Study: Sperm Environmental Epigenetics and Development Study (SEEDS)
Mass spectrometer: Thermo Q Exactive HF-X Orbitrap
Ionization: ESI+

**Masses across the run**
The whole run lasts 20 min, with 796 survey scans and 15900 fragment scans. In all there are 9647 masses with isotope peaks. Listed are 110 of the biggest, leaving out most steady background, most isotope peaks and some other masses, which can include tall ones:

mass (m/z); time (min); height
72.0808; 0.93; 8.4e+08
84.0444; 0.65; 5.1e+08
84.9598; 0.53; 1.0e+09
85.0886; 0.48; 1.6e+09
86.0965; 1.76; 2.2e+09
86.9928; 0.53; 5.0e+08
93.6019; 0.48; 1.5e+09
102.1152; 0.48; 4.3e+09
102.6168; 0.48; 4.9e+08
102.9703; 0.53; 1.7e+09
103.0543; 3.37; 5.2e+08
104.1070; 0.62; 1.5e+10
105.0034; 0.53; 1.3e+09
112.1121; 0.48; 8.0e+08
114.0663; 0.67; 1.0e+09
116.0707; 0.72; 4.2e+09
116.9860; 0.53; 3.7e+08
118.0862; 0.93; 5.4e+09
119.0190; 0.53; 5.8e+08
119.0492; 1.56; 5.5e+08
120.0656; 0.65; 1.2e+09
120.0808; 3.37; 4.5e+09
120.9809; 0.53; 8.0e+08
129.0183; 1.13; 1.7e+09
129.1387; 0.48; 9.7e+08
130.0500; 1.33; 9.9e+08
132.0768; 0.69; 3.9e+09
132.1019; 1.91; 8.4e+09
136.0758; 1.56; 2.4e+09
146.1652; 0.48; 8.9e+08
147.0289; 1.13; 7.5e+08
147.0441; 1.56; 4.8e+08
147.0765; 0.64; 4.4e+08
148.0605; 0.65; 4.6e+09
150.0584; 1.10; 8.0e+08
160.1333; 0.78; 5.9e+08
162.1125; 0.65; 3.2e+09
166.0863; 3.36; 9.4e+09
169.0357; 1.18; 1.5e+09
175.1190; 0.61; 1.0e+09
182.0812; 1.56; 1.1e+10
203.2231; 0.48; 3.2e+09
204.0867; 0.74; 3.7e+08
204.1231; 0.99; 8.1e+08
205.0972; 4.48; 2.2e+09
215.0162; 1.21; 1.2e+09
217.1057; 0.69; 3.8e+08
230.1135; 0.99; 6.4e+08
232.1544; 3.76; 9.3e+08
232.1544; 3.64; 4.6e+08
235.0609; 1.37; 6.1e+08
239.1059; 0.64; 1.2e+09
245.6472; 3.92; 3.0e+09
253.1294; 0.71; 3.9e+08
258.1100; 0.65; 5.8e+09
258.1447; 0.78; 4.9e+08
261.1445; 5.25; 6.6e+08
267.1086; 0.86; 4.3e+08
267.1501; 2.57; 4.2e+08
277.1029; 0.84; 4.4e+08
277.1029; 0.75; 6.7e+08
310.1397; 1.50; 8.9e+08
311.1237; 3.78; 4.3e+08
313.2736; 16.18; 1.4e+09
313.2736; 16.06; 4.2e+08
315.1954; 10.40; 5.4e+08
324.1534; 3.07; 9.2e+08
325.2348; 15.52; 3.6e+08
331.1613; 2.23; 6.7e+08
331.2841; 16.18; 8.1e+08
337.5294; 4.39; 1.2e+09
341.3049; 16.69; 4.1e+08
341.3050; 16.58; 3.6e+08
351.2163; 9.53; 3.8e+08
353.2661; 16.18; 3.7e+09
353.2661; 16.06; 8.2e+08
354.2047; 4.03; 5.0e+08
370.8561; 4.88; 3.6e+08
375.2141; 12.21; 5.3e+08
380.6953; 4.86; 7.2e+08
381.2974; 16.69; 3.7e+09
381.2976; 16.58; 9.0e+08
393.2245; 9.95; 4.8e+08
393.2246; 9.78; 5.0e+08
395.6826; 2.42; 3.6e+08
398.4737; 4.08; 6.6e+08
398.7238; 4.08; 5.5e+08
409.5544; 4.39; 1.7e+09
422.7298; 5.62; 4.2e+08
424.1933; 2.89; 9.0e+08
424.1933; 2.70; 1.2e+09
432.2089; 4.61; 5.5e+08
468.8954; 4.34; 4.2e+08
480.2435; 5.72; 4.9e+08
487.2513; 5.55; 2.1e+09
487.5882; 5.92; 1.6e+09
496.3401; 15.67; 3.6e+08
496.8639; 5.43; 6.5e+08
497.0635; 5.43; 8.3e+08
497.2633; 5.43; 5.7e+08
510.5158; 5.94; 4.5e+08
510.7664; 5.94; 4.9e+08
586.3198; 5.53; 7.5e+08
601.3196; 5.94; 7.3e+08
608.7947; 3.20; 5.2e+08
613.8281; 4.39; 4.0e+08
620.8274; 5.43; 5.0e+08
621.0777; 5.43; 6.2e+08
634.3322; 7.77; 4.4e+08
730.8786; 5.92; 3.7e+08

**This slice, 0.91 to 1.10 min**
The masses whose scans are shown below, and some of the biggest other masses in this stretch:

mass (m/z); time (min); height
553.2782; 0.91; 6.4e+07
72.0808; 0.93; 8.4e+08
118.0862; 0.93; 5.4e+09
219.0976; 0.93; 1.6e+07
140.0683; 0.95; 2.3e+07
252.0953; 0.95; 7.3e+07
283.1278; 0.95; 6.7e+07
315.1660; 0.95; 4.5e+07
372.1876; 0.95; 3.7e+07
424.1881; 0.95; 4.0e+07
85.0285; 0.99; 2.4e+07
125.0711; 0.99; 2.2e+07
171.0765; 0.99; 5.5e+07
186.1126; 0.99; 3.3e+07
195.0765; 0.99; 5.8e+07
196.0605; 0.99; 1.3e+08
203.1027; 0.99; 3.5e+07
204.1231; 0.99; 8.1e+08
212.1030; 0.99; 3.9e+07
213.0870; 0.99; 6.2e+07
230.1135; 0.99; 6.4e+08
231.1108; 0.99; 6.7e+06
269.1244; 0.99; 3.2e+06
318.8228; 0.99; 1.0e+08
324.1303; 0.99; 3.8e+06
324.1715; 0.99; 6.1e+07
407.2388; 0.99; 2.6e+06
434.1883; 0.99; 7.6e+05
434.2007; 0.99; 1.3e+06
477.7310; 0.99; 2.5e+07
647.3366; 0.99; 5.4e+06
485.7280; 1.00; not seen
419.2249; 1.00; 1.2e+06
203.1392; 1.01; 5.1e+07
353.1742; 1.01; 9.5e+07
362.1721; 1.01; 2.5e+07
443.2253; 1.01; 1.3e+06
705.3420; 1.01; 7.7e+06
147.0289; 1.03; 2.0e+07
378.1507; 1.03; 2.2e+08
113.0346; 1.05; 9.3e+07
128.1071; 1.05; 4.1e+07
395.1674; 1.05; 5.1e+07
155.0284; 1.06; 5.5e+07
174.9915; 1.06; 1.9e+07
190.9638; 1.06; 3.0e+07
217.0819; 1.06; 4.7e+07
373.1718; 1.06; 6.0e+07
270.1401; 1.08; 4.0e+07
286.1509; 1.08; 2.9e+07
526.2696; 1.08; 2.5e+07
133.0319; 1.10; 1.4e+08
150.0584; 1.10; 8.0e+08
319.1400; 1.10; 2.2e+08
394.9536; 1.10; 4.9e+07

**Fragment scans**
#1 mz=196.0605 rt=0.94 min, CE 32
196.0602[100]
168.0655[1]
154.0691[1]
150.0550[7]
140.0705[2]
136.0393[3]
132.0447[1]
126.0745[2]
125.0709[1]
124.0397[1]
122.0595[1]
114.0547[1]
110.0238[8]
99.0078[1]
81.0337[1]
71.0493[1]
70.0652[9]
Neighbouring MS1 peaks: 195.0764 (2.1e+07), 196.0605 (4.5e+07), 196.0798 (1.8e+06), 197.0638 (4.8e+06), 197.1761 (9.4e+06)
Composition C9H10NO4+; not identified further. Possibly formed in the source. (p = 1.00).
Annotated peaks: 196.0602: C9H10NO4+ precursor; 168.0655: C8H10NO3+ (CO lost); 150.0550: C8H8NO2+ (CH2O2 lost); 140.0705: C7H10NO2+ (C2O2 lost); 136.0393: C7H6NO2+ (C2H4O2 lost); 132.0447: C8H6NO+ (CH2O2 + H2O lost); 124.0397: C6H6NO2+ (C3H4O2 lost); 122.0595: C7H8NO+ (C2H2O3 lost); 114.0547: C5H8NO2+ (C4H2O2 lost); 110.0238: C5H4NO2+ (C4H6O2 lost); 99.0078: C4H3O3+ (C5H7NO lost); 81.0337: C5H5O+ (C4H5NO3 lost); 71.0493: C4H7O+ (C5H3NO3 lost)

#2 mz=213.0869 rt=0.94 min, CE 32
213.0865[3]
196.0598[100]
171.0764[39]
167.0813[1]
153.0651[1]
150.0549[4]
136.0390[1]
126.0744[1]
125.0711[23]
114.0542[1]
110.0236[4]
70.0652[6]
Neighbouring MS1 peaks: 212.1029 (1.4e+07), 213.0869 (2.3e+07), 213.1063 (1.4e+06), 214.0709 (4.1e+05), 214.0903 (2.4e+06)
Composition C9H13N2O4+; not identified further. (p = 0.99).
Annotated peaks: 213.0865: C9H13N2O4+ precursor; 196.0598: C9H10NO4+ (NH3 lost); 171.0764: C7H11N2O3+ (C2H2O lost); 125.0711: C6H9N2O+ (C3H4O3 lost); 70.0652: C4H8N+ (C5H5NO4 lost)

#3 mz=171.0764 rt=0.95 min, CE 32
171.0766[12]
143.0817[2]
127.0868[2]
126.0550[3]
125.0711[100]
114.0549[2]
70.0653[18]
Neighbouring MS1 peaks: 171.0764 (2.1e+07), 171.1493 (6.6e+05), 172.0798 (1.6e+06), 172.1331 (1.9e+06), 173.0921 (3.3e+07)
Elutes with scan 2, which has this ion among its fragments, so it may be a piece formed before the scan. From this scan alone: Composition C7H11N2O3+; not identified further. (p = 1.00). Likely class: Carboxylic acids and derivatives.
Annotated peaks: 171.0766: C7H11N2O3+ precursor; 125.0711: C6H9N2O+ (CH2O2 lost); 70.0653: C4H8N+ (C3H3NO3 lost)

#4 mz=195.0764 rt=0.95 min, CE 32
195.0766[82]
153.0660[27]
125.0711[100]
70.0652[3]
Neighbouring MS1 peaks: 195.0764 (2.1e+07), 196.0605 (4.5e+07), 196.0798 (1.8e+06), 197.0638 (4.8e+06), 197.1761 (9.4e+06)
Composition C9H11N2O3+; not identified further. Possibly formed in the source. (p = 1.00).
Annotated peaks: 195.0766: C9H11N2O3+ precursor; 153.0660: C7H9N2O2+ (C2H2O lost); 125.0711: C6H9N2O+ (C3H2O2 lost)

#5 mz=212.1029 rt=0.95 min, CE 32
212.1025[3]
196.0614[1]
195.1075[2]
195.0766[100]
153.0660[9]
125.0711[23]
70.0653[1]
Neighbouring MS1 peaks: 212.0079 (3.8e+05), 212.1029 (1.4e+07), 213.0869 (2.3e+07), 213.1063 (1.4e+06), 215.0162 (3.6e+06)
Composition C9H14N3O3+; not identified further. (p = 1.00). Likely class: Carboxylic acids and derivatives.
Annotated peaks: 212.1025: C9H14N3O3+ precursor; 195.0766: C9H11N2O3+ (NH3 lost); 153.0660: C7H9N2O2+ (C2H5NO lost); 125.0711: C6H9N2O+ (C3H5NO2 lost)

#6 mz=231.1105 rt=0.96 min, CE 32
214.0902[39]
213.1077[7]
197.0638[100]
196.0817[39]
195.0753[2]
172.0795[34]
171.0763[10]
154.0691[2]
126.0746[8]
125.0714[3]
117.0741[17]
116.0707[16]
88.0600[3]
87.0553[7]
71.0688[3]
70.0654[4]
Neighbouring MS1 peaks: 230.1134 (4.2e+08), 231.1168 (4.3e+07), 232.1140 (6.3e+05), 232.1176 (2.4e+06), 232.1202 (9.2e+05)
Small ions: 171.0763 C7H11N2O3+, 116.0707 C5H10NO2+, 87.0553 C3H7N2O+. Formula: undetermined. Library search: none. The spectrum may be mixed.

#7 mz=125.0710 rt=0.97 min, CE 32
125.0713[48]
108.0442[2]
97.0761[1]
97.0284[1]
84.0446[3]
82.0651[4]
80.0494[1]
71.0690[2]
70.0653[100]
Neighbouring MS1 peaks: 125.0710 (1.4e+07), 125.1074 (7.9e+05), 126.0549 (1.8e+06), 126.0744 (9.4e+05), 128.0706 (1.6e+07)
Elutes with scan 2, whose fragments include this mass, so it may be a piece broken off in the ion source. From this scan alone: Composition C6H9N2O+; not identified further. Possibly formed in the source. (p = 0.99).
Annotated peaks: 125.0713: C6H9N2O+ precursor; 82.0651: C5H8N+ (HNCO lost); 70.0653: C4H8N+ (C2HNO lost)

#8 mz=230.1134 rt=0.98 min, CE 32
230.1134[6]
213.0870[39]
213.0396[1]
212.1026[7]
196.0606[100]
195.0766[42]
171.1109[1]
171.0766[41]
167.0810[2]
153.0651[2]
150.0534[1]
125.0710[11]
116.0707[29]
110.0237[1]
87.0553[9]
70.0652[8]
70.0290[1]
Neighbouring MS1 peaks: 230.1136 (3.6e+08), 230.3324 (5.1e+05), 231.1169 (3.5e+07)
Elutes with scan 2, and together they fit one molecule, C9H12N2O4, as [M+H]+ there and [M+NH4]+ here. That would make the ion C9H16N3O4+.
Annotated peaks: 230.1134: C9H16N3O4+ precursor; 213.0870: C9H13N2O4+ (NH3 lost); 212.1026: C9H14N3O3+ (H2O lost); 195.0766: C9H11N2O3+ (H2O + NH3 lost); 171.0766: C7H11N2O3+ (C2H5NO lost); 125.0710: C6H9N2O+ (C3H7NO3 lost); 116.0707: C5H10NO2+ (C4H6N2O2 lost); 87.0553: C3H7N2O+ (C6H9NO3 lost); 70.0652: C4H8N+ (C5H8N2O4 lost)

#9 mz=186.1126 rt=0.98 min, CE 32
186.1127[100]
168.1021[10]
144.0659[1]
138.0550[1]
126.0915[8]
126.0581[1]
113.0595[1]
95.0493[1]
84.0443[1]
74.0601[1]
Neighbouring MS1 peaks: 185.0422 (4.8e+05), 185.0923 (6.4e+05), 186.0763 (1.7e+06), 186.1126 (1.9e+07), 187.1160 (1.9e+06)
C9H16NO3+; most likely C9H15NO3 as [M+H]+. No structure assigned. (p = 0.85).
Annotated peaks: 186.1127: C9H16NO3+ precursor; 168.1021: C9H14NO2+ (H2O lost); 144.0659: C6H10NO3+ (C3H6 lost); 138.0550: C7H8NO2+; 126.0915: C7H12NO+ (C2H4O2 lost); 113.0595: C6H9O2+ (C3H7NO lost); 95.0493: C6H7O+ (C3H9NO2 lost); 84.0443: C4H6NO+ (C5H10O2 lost); 74.0601: C3H8NO+ (C6H8O2 lost)
Possible structures for C9H15NO3 [M+H]+ (probability): Ecgonine, CN1C2CCC1C(C(=O)O)C(O)C2 (38%); 2-[(1R,5S)-3-oxa-9-azabicyclo[3.3.1]nonan-7-yl]acetic acid, O=C(O)CC1CC2COCC(C1)N2 (6%); something else (56%)

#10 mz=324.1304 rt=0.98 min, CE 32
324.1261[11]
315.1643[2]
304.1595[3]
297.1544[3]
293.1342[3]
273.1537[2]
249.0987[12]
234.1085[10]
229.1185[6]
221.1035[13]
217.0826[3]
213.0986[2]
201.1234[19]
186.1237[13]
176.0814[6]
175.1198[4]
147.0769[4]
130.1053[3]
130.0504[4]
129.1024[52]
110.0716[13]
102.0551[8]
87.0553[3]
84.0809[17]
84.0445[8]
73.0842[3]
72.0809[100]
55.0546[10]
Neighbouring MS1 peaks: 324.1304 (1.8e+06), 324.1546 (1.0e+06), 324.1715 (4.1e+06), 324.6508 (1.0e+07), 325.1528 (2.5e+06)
[M+H]+ of C13H17N5O5; a weak lead is Anorexigenic peptide, O=C(O)CNC(=O)C(Cc1cnc[nH]1)NC(=O)C1CCC(=O)N1 or something close to it. This scan alone may not settle the call. (p = 0.59) The spectrum may be mixed.
Annotated peaks: 249.0987: C11H13N4O3+ (C2H5NO2 lost); 229.1185: C10H17N2O4+ (C3HN3O lost); 221.1035: C10H13N4O2+ (C3H5NO3 lost); 176.0814: C9H10N3O+ (C4H8N2O4 lost); 147.0769: C5H11N2O3+ (C8H7N3O2 lost); 129.1024: C6H13N2O+ (C7H5N3O4 lost); 110.0716: C5H8N3+; 102.0551: C4H8NO2+; 84.0809: C5H10N+; 84.0445: C4H6NO+; 72.0809: C4H10N+; 55.0546: C4H7+

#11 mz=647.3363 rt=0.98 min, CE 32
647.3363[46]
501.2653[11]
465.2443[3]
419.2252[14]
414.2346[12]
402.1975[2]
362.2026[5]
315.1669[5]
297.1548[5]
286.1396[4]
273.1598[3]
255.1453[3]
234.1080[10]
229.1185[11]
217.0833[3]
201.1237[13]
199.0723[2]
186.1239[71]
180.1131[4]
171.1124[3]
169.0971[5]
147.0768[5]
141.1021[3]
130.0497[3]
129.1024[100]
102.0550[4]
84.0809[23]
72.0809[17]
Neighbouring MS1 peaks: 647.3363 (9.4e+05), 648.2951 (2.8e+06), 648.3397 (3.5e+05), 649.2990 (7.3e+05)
C26H47N8O11+; most likely C26H46N8O11 as [M+H]+. No structure assigned. (p = 0.99). Likely class: Carboxylic acids and derivatives.
Annotated peaks: 647.3363: C26H47N8O11+ precursor; 297.1548: C12H25O8+; 234.1080: C8H16N3O5+; 229.1185: C10H17N2O4+; 201.1237: C9H17N2O3+; 186.1239: C8H16N3O2+; 180.1131: C9H14N3O+; 169.0971: C8H13N2O2+; 147.0768: C5H11N2O3+; 129.1024: C6H13N2O+; 102.0550: C4H8NO2+; 84.0809: C5H10N+; 72.0809: C4H10N+

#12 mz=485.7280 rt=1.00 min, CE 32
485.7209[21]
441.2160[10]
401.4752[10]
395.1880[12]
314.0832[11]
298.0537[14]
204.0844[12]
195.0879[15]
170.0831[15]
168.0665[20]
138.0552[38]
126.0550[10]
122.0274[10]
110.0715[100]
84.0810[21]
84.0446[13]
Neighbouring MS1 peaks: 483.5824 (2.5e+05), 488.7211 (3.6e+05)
Small ions: 138.0552 C7H8NO2+, 126.0550 C6H8NO2+, 110.0715 C5H8N3+, 84.0810 C5H10N+, 84.0446 C4H6NO+. Commonly read as 110.0715 (histidine immonium), 84.0810 (lysine or pipecolate immonium), though other structures fit. Formula: undetermined. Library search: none.

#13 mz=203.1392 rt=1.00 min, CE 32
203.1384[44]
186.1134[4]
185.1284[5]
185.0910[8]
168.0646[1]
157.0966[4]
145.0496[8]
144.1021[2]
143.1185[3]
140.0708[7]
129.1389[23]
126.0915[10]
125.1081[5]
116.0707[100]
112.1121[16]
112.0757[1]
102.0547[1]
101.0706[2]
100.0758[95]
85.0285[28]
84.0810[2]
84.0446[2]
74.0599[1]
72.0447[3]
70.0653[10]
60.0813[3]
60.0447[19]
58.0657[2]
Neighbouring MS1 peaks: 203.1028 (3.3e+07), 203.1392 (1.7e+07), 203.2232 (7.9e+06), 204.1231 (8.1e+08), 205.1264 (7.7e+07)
Composition C9H19N2O3+; not identified further. This scan alone may not settle the call. (p = 0.91) The spectrum may be mixed.
Annotated peaks: 203.1384: C9H19N2O3+ precursor; 185.1284: C9H17N2O2+ (H2O lost); 140.0708: C7H10NO2+; 129.1389: C7H17N2+ (C2H2O3 lost); 126.0915: C7H12NO+ (C2H7NO2 lost); 125.1081: C7H13N2+ (C2H6O3 lost); 116.0707: C5H10NO2+ (C4H9NO lost); 112.1121: C7H14N+ (C2H5NO3 lost); 100.0758: C5H10NO+ (C4H9NO2 lost); 85.0285: C4H5O2+ (C5H14N2O lost); 70.0653: C4H8N+ (C5H11NO3 lost); 60.0447: C2H6NO+ (C7H13NO2 lost)

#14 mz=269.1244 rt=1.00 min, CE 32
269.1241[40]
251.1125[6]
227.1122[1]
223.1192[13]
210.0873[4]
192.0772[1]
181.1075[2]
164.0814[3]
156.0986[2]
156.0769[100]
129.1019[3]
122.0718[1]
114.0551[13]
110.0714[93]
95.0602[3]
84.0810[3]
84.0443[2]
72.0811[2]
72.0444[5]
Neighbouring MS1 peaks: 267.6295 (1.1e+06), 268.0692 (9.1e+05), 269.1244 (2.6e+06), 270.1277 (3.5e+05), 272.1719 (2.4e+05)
Level 2: N-Acetyl-L-carnosine | C11H16N4O4 | [M+H]+ | CC(=O)NCCC(=O)NC(Cc1cnc[nH]1)C(=O)O. Compound class: Organic acids and derivatives > Peptidomimetics.
Annotated peaks: 269.1241: C11H17N4O4+ precursor; 223.1192: C10H15N4O2+ (CH2O2 lost); 210.0873: C9H12N3O3+ (C2H5NO lost); 192.0772: C9H10N3O2+ (C2H7NO2 lost); 164.0814: C8H10N3O+ (C3H7NO3 lost); 156.0769: C6H10N3O2+ (C5H7NO2 lost); 114.0551: C5H8NO2+ (C6H9N3O2 lost); 110.0714: C5H8N3+ histidine immonium; 95.0602: C5H7N2+ (C6H10N2O4 lost); 72.0444: C3H6NO+ (C8H11N3O3 lost)

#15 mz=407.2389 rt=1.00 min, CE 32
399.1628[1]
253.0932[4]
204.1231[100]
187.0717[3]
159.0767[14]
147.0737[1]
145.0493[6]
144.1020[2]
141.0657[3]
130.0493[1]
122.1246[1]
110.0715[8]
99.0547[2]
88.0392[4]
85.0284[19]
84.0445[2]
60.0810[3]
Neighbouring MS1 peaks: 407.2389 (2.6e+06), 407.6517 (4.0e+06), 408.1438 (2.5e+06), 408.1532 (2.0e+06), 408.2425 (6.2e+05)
Composition C18H35N2O8+; not identified further. (p = 0.97).
Annotated peaks: 204.1231: C9H18NO4+; 159.0767: C6H11N2O3+; 145.0493: C6H9O4+; 88.0392: C3H6NO2+; 85.0284: C4H5O2+

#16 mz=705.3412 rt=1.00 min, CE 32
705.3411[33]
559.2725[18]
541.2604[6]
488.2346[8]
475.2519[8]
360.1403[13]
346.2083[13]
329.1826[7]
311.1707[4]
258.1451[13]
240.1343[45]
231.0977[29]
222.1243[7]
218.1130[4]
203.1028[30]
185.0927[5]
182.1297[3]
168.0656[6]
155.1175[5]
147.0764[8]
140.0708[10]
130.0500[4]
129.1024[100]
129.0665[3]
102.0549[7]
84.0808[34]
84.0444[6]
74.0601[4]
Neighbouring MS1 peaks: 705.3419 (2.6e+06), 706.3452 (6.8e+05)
C28H49N8O13+; most likely C28H48N8O13 as [M+H]+. No structure assigned. (p = 0.99).
Annotated peaks: 705.3411: C28H49N8O13+ precursor; 559.2725: C23H39N6O10+ (C5H10N2O3 lost); 360.1403: C14H22N3O8+; 346.2083: C14H28N5O5+; 258.1451: C11H20N3O4+; 240.1343: C11H18N3O3+; 231.0977: C9H15N2O5+; 222.1243: C11H16N3O2+; 218.1130: C8H16N3O4+; 203.1028: C8H15N2O4+; 185.0927: C8H13N2O3+; 168.0656: C8H10NO3+; 155.1175: C8H15N2O+; 147.0764: C5H11N2O3+; 140.0708: C7H10NO2+; 130.0500: C5H8NO3+; 129.1024: C6H13N2O+; 102.0549: C4H8NO2+; 84.0808: C5H10N+; 84.0444: C4H6NO+; 74.0601: C3H8NO+

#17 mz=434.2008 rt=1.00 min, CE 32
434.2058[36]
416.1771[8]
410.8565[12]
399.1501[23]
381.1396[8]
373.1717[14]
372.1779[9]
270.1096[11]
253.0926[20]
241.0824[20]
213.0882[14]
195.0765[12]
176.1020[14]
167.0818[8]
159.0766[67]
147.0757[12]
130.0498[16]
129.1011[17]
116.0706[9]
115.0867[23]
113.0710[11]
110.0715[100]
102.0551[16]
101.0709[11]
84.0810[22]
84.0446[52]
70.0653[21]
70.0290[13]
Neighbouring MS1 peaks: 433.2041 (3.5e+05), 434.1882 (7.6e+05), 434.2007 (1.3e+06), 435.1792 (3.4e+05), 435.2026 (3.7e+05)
Small ions: 167.0818 C8H11N2O2+, 159.0766 C6H11N2O3+, 130.0498 C5H8NO3+, 116.0706 C5H10NO2+, 115.0867 C5H11N2O+, 113.0710 C5H9N2O+, 110.0715 C5H8N3+, 102.0551 C4H8NO2+, 101.0709 C4H9N2O+, 84.0810 C5H10N+, 84.0446 C4H6NO+, 70.0653 C4H8N+, 70.0290 C3H4NO+. Commonly read as 110.0715 (histidine immonium), 84.0810 (lysine or pipecolate immonium), 84.0446 (glutamate or glutamine fragment), though other structures fit. Formula: undetermined. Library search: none.

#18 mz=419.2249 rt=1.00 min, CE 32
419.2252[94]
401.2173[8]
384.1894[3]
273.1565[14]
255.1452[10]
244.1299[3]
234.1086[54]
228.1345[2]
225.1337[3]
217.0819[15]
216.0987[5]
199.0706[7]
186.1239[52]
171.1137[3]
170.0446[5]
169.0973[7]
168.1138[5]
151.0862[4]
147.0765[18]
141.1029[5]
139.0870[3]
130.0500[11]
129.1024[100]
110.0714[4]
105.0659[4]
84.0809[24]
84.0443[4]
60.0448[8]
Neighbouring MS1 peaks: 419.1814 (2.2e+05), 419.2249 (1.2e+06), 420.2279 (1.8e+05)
C16H31N6O7+; most likely C16H30N6O7 as [M+H]+. No structure assigned. (p = 1.00). Likely class: Polypeptides.
Annotated peaks: 419.2252: C16H31N6O7+ precursor; 273.1565: C11H21N4O4+ (C5H10N2O3 lost); 255.1452: C11H19N4O3+ (C5H12N2O4 lost); 234.1086: C8H16N3O5+ (C8H15N3O2 lost); 217.0819: C8H13N2O5+; 216.0987: C8H14N3O4+; 199.0706: C8H11N2O4+; 186.1239: C8H16N3O2+; 170.0446: C7H8NO4+; 169.0973: C8H13N2O2+; 168.1138: C8H14N3O+; 151.0862: C8H11N2O+; 147.0765: C5H11N2O3+; 141.1029: C7H13N2O+; 130.0500: C5H8NO3+; 129.1024: C6H13N2O+; 84.0809: C5H10N+; 60.0448: C2H6NO+
Possible structures for C16H30N6O7 [M+H]+ (probability): NCCCCC(NC(=O)CN)C(=O)NC(CO)C(=O)NC(CCC(N)=O)C(=O)O (in silico) (18%); something else (82%)

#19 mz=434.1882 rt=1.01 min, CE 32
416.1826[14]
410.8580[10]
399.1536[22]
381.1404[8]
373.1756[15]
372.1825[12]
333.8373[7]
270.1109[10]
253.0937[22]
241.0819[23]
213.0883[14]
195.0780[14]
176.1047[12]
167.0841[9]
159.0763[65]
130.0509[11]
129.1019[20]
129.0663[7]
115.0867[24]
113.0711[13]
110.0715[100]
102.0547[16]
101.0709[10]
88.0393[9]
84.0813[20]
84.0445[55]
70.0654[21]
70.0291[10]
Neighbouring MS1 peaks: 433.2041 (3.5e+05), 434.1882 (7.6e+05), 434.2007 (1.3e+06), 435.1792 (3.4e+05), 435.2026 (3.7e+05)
Small ions: 159.0763 C6H11N2O3+, 129.0663 C5H9N2O2+, 115.0867 C5H11N2O+, 113.0711 C5H9N2O+, 110.0715 C5H8N3+, 102.0547 C4H8NO2+, 101.0709 C4H9N2O+, 88.0393 C3H6NO2+, 84.0813 C5H10N+, 84.0445 C4H6NO+, 70.0654 C4H8N+, 70.0291 C3H4NO+. Commonly read as 110.0715 (histidine immonium), 84.0813 (lysine or pipecolate immonium), 84.0445 (glutamate or glutamine fragment), though other structures fit. Formula: undetermined. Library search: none. The spectrum may be mixed.

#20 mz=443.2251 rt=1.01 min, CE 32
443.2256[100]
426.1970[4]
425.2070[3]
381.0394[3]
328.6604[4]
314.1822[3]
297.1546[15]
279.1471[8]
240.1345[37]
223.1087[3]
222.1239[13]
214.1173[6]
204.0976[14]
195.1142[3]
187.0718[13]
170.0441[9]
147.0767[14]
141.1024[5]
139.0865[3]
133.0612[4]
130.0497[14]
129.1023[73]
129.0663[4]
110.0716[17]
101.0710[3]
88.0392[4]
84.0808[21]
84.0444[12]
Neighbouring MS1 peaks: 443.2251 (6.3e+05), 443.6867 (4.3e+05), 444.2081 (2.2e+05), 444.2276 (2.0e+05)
Tentative composition C18H31N6O7+. (p = 0.55).
Annotated peaks: 443.2256: C18H31N6O7+ precursor; 314.1822: C13H24N5O4+ (C5H7NO3 lost); 240.1345: C11H18N3O3+; 223.1087: C11H15N2O3+; 222.1239: C11H16N3O2+; 204.0976: C7H14N3O4+; 187.0718: C7H11N2O4+; 170.0441: C7H8NO4+; 147.0767: C5H11N2O3+; 141.1024: C7H13N2O+; 139.0865: C7H11N2O+; 133.0612: C4H9N2O3+; 130.0497: C5H8NO3+; 129.1023: C6H13N2O+; 129.0663: C5H9N2O2+; 110.0716: C5H8N3+; 101.0710: C4H9N2O+; 88.0392: C3H6NO2+; 84.0808: C5H10N+; 84.0444: C4H6NO+
Possible structures for C18H30N6O7 [M+H]+ (probability): NCCCCC(NC(=O)C1CCC(=O)N1)C(=O)NCC(=O)NC(CCC(=O)O)C(N)=O (in silico) (11%); something else (89%)

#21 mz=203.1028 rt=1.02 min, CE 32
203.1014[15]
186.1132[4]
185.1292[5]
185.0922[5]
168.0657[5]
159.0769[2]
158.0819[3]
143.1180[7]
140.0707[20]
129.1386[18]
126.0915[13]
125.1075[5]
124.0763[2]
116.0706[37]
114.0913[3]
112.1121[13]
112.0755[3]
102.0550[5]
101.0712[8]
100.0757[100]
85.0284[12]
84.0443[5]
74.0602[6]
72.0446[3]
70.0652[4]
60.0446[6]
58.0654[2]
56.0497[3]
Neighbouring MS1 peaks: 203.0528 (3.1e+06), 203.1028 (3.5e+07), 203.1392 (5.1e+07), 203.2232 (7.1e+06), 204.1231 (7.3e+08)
Composition C8H15N2O4+; not identified further. (p = 0.90).
Annotated peaks: 203.1014: C8H15N2O4+ precursor; 185.0922: C8H13N2O3+ (H2O lost); 168.0657: C8H10NO3+ (H2O + NH3 lost); 140.0707: C7H10NO2+ (CH5NO2 lost); 126.0915: C7H12NO+ (CH3NO3 lost); 125.1075: C7H13N2+ (CH2O4 lost); 116.0706: C5H10NO2+ (C3H5NO2 lost); 112.1121: C7H14N+ (CHNO4 lost); 102.0550: C4H8NO2+ (C4H7NO2 lost); 101.0712: C4H9N2O+ (C4H6O3 lost); 100.0757: C5H10NO+ (C3H5NO3 lost); 85.0284: C4H5O2+ (C4H10N2O2 lost); 84.0443: C4H6NO+ (C4H9NO3 lost); 74.0602: C3H8NO+ (C5H7NO3 lost); 70.0652: C4H8N+ (C4H7NO4 lost); 60.0446: C2H6NO+ (C6H9NO3 lost)

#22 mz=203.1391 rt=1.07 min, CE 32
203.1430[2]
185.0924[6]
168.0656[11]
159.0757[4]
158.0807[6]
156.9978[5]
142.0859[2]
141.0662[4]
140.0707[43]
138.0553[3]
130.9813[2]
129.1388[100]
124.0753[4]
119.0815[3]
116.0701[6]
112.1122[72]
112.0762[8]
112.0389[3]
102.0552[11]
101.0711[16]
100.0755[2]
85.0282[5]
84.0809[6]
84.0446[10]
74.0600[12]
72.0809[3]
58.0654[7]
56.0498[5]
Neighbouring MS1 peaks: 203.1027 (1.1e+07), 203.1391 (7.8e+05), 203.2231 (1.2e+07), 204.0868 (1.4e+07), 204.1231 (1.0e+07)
Composition C9H19N2O3+; not identified further. (p = 0.99).
Annotated peaks: 158.0807: C7H12NO3+ (C2H7N lost); 140.0707: C7H10NO2+; 129.1388: C7H17N2+ (C2H2O3 lost); 116.0701: C5H10NO2+ (C4H9NO lost); 112.1122: C7H14N+ (C2H5NO3 lost); 112.0762: C6H10NO+ (C3H9NO2 lost); 102.0552: C4H8NO2+ (C5H11NO lost); 101.0711: C4H9N2O+ (C5H10O2 lost); 85.0282: C4H5O2+ (C5H14N2O lost); 84.0809: C5H10N+ (C4H9NO3 lost); 84.0446: C4H6NO+ (C5H13NO2 lost); 74.0600: C3H8NO+ (C6H11NO2 lost); 58.0654: C3H8N+ (C6H11NO3 lost); 56.0498: C3H6N+ (C6H13NO3 lost)

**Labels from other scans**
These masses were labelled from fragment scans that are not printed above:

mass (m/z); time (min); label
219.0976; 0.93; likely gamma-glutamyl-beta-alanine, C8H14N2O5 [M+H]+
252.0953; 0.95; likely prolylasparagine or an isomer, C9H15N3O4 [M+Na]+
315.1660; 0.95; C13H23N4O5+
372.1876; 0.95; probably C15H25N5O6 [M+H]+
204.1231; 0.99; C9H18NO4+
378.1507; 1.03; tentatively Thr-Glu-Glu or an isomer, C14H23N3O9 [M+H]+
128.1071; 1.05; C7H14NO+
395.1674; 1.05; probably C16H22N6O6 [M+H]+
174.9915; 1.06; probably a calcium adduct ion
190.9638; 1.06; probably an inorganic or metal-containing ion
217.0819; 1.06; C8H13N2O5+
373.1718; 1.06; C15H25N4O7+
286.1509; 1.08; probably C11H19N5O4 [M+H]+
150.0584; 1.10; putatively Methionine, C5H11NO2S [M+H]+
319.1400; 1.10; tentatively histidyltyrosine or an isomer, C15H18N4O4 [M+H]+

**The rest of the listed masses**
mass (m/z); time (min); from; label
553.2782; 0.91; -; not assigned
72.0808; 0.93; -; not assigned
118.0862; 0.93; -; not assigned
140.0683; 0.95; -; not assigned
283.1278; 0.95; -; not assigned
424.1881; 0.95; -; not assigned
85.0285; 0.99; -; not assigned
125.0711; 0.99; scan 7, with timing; C6H9N2O+, probably an in-source fragment of the molecule that gives 230.1135 (C9H12N2O4)
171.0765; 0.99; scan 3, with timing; C7H11N2O3+, probably an in-source fragment of the molecule that gives 230.1135 (C9H12N2O4)
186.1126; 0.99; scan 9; probably C9H15NO3 [M+H]+
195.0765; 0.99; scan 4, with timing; probably [M+H-H2O]+ of the molecule that gives 230.1135 (C9H12N2O4)
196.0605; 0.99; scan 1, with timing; probably [M+H-NH3]+ of the molecule that gives 230.1135 (C9H12N2O4)
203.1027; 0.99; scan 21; C8H15N2O4+
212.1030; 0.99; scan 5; C9H14N3O3+
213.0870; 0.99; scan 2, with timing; probably [M+H]+ of the molecule that gives 230.1135 (C9H12N2O4)
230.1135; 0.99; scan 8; C9H16N3O4+, which with 213.0870, 195.0765, 196.0605, 125.0711 and 171.0765 fits [M+NH4]+ of C9H12N2O4
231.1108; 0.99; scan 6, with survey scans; probably an isotope peak of 230.1135
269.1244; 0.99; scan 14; putatively N-Acetyl-L-carnosine, C11H16N4O4 [M+H]+
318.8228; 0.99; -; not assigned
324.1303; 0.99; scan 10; tentatively Anorexigenic peptide or an isomer, C13H17N5O5 [M+H]+ (the spectrum may be mixed)
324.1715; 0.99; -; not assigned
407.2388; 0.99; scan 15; C18H35N2O8+
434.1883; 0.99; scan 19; not assigned
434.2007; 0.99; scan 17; not assigned
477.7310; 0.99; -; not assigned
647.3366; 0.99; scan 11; probably C26H46N8O11 [M+H]+
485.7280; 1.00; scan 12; not assigned
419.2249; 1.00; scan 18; probably C16H30N6O7 [M+H]+
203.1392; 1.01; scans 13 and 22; probably C9H19N2O3+ (the spectrum may be mixed)
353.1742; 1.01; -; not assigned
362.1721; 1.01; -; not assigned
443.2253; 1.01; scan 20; tentatively C18H31N6O7+
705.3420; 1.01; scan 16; probably C28H48N8O13 [M+H]+
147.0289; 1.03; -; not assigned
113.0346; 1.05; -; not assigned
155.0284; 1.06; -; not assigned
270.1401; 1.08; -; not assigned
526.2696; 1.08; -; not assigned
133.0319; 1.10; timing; probably [M+H-NH3]+ of the molecule that gives 150.0584 (putatively Methionine)
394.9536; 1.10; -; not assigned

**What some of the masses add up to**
- At 0.99 min, 6 masses probably come from one molecule, C9H12N2O4: 230.1135 [M+NH4]+, 213.0870 [M+H]+, 195.0765 [M+H-H2O]+, 196.0605 [M+H-NH3]+, 125.0711 fragment and 171.0765 fragment.
- At 1.10 min, 2 masses probably come from one molecule, putatively Methionine (C5H11NO2S): 150.0584 [M+H]+ and 133.0319 [M+H-NH3]+.